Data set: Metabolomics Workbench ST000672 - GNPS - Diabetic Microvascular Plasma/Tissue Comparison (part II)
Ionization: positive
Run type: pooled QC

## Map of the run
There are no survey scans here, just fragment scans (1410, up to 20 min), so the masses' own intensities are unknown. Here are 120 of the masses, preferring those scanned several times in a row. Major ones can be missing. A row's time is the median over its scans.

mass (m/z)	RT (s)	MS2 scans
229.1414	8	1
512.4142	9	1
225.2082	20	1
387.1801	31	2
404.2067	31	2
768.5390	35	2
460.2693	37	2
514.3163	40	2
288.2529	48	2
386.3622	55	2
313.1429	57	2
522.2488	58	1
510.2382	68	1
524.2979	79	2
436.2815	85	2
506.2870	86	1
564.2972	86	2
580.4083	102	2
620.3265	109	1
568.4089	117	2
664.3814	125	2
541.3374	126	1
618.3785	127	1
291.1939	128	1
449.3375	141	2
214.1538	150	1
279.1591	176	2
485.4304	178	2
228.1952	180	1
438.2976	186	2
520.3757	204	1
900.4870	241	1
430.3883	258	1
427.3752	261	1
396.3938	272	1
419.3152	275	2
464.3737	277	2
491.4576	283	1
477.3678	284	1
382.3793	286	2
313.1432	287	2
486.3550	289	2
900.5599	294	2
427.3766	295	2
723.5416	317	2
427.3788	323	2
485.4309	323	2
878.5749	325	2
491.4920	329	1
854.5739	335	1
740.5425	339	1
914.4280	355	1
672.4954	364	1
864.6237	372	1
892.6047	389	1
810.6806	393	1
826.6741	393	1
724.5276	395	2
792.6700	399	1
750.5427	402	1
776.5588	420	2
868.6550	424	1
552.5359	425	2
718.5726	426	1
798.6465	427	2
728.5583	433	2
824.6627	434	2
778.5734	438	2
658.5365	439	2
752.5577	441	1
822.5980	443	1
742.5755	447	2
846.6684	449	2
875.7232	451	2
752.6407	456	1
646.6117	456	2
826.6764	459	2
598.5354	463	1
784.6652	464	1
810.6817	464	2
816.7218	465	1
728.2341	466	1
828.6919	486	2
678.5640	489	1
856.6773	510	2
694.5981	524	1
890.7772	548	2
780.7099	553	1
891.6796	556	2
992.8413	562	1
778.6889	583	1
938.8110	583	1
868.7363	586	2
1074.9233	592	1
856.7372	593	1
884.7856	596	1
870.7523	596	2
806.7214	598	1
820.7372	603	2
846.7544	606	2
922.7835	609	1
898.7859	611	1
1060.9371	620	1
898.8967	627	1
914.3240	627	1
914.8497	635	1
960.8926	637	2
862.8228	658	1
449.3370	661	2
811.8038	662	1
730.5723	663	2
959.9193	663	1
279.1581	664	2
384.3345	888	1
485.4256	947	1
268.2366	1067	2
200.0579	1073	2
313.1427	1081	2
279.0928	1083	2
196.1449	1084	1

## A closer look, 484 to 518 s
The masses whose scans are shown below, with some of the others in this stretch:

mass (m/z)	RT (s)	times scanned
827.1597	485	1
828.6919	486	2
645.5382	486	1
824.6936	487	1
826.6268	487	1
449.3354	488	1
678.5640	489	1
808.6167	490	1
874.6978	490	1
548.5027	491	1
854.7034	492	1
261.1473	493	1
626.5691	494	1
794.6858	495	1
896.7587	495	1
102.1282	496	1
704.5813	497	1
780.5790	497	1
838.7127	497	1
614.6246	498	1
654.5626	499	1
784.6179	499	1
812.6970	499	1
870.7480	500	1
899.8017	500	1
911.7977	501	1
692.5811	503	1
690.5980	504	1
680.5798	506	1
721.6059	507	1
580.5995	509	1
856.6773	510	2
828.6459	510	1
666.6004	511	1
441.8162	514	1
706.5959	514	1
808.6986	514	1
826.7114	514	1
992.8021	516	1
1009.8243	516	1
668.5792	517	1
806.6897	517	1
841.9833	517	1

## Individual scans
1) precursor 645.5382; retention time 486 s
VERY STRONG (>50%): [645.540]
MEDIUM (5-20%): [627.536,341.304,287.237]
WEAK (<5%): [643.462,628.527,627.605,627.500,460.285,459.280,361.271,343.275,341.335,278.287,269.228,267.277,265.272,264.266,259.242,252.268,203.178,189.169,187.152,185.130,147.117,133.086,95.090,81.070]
Tentative composition C39H74NaO5+. The call may need more than this one scan.
Assigned peaks:
147.117 = C11H15+
259.242 = C19H31+
269.228 = C20H29+
287.237 = C20H31O+
341.304 = C21H41O3+
361.271 = C21H38NaO3+
627.536 = C39H72NaO4+ loss of H2O
645.540 = precursor

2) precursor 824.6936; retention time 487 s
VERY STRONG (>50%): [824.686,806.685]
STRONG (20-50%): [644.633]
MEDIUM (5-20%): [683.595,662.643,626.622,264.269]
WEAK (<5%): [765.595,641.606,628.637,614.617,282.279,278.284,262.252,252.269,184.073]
Mass differences fit H2O to 806.685, C6H12O6 to 644.633.

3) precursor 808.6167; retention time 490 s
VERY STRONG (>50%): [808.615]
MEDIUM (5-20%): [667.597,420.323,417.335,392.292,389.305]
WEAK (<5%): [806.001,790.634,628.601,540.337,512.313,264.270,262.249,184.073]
Mass differences fit C2H8NO4P to 667.597. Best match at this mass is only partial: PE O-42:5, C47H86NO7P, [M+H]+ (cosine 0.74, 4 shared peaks). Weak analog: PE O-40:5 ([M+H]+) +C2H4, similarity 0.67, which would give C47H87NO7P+.

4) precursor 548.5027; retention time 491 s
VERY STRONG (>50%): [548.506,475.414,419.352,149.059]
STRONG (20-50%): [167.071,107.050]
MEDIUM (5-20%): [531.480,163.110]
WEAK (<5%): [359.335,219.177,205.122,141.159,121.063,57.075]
[M+NH4]+ of C35H62O3; probably Irganox 1076, CCCCCCCCCCCCCCCCCCOC(=O)CCc1cc(C(C)(C)C)c(O)c(C(C)(C)C)c1 or a near isomer. Likely class: Fatty Acyls.
Assigned peaks:
107.050 = C7H7O+
149.059 = C9H9O2+
167.071 = C9H11O3+
205.122 = C13H17O2+
419.352 = C27H47O3+ loss of C8H19N
475.414 = C31H55O3+ loss of C4H11N
531.480 = C35H63O3+ loss of NH3
548.506 = precursor
Ranked candidates for C35H62O3 [M+NH4]+:
Irganox 1076, CCCCCCCCCCCCCCCCCCOC(=O)CCc1cc(C(C)(C)C)c(O)c(C(C)(C)C)c1: 39%
octadecyl 3-(2,3-ditert-butyl-4-hydroxyphenyl)propanoate, CCCCCCCCCCCCCCCCCCOC(=O)CCc1ccc(O)c(C(C)(C)C)c1C(C)(C)C: 3%
none of these: 58%

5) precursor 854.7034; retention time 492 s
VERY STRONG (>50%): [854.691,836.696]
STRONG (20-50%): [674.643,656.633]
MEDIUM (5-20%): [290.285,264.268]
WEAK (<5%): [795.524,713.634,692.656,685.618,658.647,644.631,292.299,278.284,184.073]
A weak lead: HexCer 44:2;O3, C50H95NO9, [M+H]+.
Assigned peaks:
264.268 = C18H34N+
290.285 = C20H36N+
644.631 = C43H82NO2+
656.633 = C44H82NO2+ loss of C6H14O7
658.647 = C44H84NO2+ loss of C6H12O7
674.643 = C44H84NO3+ loss of C6H12O6
836.696 = C50H94NO8+ loss of H2O

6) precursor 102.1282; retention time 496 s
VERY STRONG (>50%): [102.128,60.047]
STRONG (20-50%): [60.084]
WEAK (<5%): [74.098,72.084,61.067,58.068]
Tentative composition C6H16N+. Some main peaks are unassigned, so the spectrum may be mixed.

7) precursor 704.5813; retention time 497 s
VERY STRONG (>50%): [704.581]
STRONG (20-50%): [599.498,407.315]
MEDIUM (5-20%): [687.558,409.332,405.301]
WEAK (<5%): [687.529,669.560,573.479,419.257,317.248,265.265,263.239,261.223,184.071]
Ion formula C43H78NO6+; adduct and structure open. Likely class: Glycerolipids.
Assigned peaks:
405.301 = C25H41O4+
407.315 = C25H43O4+
409.332 = C25H45O4+
687.558 = C43H75O6+ loss of NH3
704.581 = precursor

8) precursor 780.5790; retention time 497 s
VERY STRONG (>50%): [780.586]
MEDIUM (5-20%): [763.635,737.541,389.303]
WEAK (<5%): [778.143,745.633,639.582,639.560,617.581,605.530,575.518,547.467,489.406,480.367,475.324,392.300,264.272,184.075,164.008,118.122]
Mass differences fit C2H8NO4P to 639.560. Fragments with one fitting formula: 118.122 C6H16NO+.

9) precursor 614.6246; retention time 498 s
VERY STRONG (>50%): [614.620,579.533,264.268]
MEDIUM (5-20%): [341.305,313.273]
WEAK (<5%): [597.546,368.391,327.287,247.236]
A weak lead: Cer 42:1;O2, C42H83NO3, [M+H-2H2O]+.
Assigned peaks:
264.268 = C18H34N+
614.620 = precursor

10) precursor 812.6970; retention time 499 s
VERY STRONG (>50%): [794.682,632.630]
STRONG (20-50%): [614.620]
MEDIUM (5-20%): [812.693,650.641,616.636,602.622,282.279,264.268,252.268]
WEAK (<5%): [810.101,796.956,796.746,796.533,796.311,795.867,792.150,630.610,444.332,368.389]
Ion formula C48H94NO8+; adduct and structure open. Likely class: Sphingolipids.
Assigned peaks:
252.268 = C17H34N+
264.268 = C18H34N+
282.279 = C18H36NO+
368.389 = C24H50NO+
602.622 = C41H80NO+
614.620 = C42H80NO+ loss of C6H14O7
616.636 = C42H82NO+ loss of C6H12O7
632.630 = C42H82NO2+ loss of C6H12O6
650.641 = C42H84NO3+ loss of C6H10O5
794.682 = C48H92NO7+ loss of H2O
812.693 = precursor

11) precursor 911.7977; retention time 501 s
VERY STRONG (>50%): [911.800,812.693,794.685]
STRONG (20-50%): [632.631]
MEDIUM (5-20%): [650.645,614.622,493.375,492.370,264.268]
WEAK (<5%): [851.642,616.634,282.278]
A weak lead: HexCer 48:2;O2, C54H103NO8, [M+NH4]+.
Assigned peaks:
264.268 = C18H34N+
492.370 = C29H50NO5+
493.375 = C26H53O8+
614.622 = C42H80NO+
632.631 = C42H82NO2+
650.645 = C42H84NO3+
794.685 = C48H92NO7+ loss of C6H15NO
812.693 = C48H94NO8+ loss of C6H13N
911.800 = precursor

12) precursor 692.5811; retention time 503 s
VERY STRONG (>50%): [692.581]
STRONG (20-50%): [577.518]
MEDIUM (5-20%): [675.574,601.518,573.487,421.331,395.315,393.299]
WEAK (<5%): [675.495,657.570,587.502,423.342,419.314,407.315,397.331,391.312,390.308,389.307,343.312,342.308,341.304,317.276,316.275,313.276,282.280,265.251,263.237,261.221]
Tentative composition C42H78NO6+.
Assigned peaks:
263.237 = C18H31O+
341.304 = C21H41O3+
393.299 = C24H41O4+
395.315 = C24H43O4+
397.331 = C24H45O4+
407.315 = C25H43O4+
419.314 = C26H43O4+
421.331 = C26H45O4+
573.487 = C37H65O4+ loss of C5H13NO2
577.518 = C37H69O4+ loss of C5H9NO2
587.502 = C38H67O4+ loss of C4H11NO2
601.518 = C39H69O4+ loss of C3H9NO2
657.570 = C42H75NO4+•
692.581 = precursor

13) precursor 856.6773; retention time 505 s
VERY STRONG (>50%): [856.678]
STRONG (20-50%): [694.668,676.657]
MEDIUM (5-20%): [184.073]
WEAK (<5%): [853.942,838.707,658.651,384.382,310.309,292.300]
Ion C49H95NO8P+, likely [M+H]+ of C49H94NO8P; structure open.
Assigned peaks:
184.073 = C5H15NO4P+
658.651 = C44H84NO2+ loss of C5H11O6P
676.657 = C44H86NO3+ loss of C5H9O5P
856.678 = precursor

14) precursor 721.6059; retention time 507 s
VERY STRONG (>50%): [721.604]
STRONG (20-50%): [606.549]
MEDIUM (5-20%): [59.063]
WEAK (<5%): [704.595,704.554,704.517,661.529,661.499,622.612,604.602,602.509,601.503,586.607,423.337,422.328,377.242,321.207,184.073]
Tentative composition C43H81N2O6+. Another ion of the same compound would help confirm this.
Assigned peaks:
321.207 = C19H29O4+
422.328 = C25H44NO4+
602.509 = C42H66O2+•
604.602 = C40H78NO2+ loss of C3H3NO4
622.612 = C40H80NO3+ loss of C3HNO3
721.604 = precursor

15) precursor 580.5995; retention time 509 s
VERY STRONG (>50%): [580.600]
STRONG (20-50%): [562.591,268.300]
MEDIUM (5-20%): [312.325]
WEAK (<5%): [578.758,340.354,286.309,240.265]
Ion C38H78NO2+, likely [M+H]+ of C38H77NO2; structure open.
Assigned peaks:
268.300 = C18H38N+
286.309 = C18H40NO+
312.325 = C20H42NO+
562.591 = C38H76NO+ loss of H2O
580.600 = precursor
Ranked candidates for C38H77NO2 [M+H]+:
N-[(2S,3R)-3-hydroxyoctadecan-2-yl]icosanamide, CCCCCCCCCCCCCCCCCCCC(=O)NC(C)C(O)CCCCCCCCCCCCCCC: 29%
N-(1-hydroxyoctadecan-2-yl)icosanamide, CCCCCCCCCCCCCCCCCCCC(=O)NC(CO)CCCCCCCCCCCCCCCC: 10%
none of these: 61%

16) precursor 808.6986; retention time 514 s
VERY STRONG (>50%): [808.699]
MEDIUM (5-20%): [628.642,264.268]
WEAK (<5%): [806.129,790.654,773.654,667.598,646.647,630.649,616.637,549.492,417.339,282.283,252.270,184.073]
Ion C49H94NO7+, likely [M+H-H2O]+ of C49H95NO8; structure open. Likely class: Sphingolipids.
Assigned peaks:
252.270 = C17H34N+
264.268 = C18H34N+
616.637 = C42H82NO+ loss of C7H12O6
628.642 = C43H82NO+ loss of C6H12O6
646.647 = C43H84NO2+ loss of C6H10O5
808.699 = precursor

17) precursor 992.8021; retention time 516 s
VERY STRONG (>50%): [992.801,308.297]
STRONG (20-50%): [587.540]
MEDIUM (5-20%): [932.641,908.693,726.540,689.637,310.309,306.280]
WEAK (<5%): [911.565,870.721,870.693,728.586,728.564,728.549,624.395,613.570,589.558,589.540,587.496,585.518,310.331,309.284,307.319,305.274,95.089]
Tentative composition C59H111NO8P+. Likely class: Glycerophospholipids.
Assigned peaks:
306.280 = C20H36NO+
310.309 = C20H40NO+
587.540 = C39H71O3+
726.540 = C41H77NO7P+
870.693 = C50H97NO8P+ loss of C9H14
992.801 = precursor

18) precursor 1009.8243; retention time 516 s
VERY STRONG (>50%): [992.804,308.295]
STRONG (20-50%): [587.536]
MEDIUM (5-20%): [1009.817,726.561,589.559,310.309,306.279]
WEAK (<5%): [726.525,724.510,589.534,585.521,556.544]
Tentative composition C59H114N2O8P+.
Assigned peaks:
306.279 = C20H36NO+
308.295 = C20H38NO+
310.309 = C20H40NO+
556.544 = C38H70NO+
587.536 = C34H71N2O5+
992.804 = C59H111NO8P+ loss of NH3
Ranked candidates for C59H110NO8P [M+NH4]+:
CCCCCC=CCC=CCCCCCCCC(=O)OC(COCCCCCCCCC=CCCCCCCCC)COP(=O)(O)OCCNC(=O)CCCCCCCC=CCCCCCCCC: 26%
none of these: 74%

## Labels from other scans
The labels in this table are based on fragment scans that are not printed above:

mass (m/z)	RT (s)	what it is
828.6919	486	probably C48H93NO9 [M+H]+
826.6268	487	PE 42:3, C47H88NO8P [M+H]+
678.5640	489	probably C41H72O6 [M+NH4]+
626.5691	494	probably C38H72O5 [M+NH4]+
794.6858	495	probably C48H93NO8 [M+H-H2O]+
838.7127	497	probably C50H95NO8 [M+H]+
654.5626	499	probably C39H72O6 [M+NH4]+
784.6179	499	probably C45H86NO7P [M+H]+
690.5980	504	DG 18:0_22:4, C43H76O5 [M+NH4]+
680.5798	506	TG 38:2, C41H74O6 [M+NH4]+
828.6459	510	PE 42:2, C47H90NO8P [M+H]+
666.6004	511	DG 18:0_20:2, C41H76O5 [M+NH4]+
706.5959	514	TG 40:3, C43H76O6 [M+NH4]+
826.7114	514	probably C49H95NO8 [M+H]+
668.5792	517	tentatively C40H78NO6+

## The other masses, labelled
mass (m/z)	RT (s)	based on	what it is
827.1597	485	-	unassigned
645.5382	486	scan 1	tentatively C39H74NaO5+
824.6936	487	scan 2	unassigned
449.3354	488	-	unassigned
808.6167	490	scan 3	unassigned
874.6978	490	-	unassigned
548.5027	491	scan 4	likely Irganox 1076 or an isomer, C35H62O3 [M+NH4]+, usually a lab contaminant
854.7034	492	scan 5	tentatively HexCer 44:2;O3, C50H95NO9 [M+H]+
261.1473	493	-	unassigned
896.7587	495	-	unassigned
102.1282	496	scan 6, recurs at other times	tentatively C6H16N+ (the spectrum may be mixed) (perhaps background, or a peak's tail)
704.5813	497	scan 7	C43H78NO6+
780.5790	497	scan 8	unassigned
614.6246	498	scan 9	tentatively Cer 42:1;O2, C42H83NO3 [M+H-2H2O]+
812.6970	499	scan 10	C48H94NO8+
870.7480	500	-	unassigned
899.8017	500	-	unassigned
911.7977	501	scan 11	tentatively HexCer 48:2;O2, C54H103NO8 [M+NH4]+
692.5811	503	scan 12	tentatively C42H78NO6+
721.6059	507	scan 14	tentatively C43H81N2O6+
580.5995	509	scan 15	probably C38H77NO2 [M+H]+
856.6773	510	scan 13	probably C49H94NO8P [M+H]+
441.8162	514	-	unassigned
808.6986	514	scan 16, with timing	probably [M+H-H2O]+ of the molecule that gives 826.7114 (C49H95NO8)
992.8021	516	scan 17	tentatively C59H111NO8P+
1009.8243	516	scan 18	tentatively C59H114N2O8P+
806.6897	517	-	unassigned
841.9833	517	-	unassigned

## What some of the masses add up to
- At 514 s, 2 masses probably come from one molecule, C49H95NO8: 826.7114 [M+H]+ and 808.6986 [M+H-H2O]+.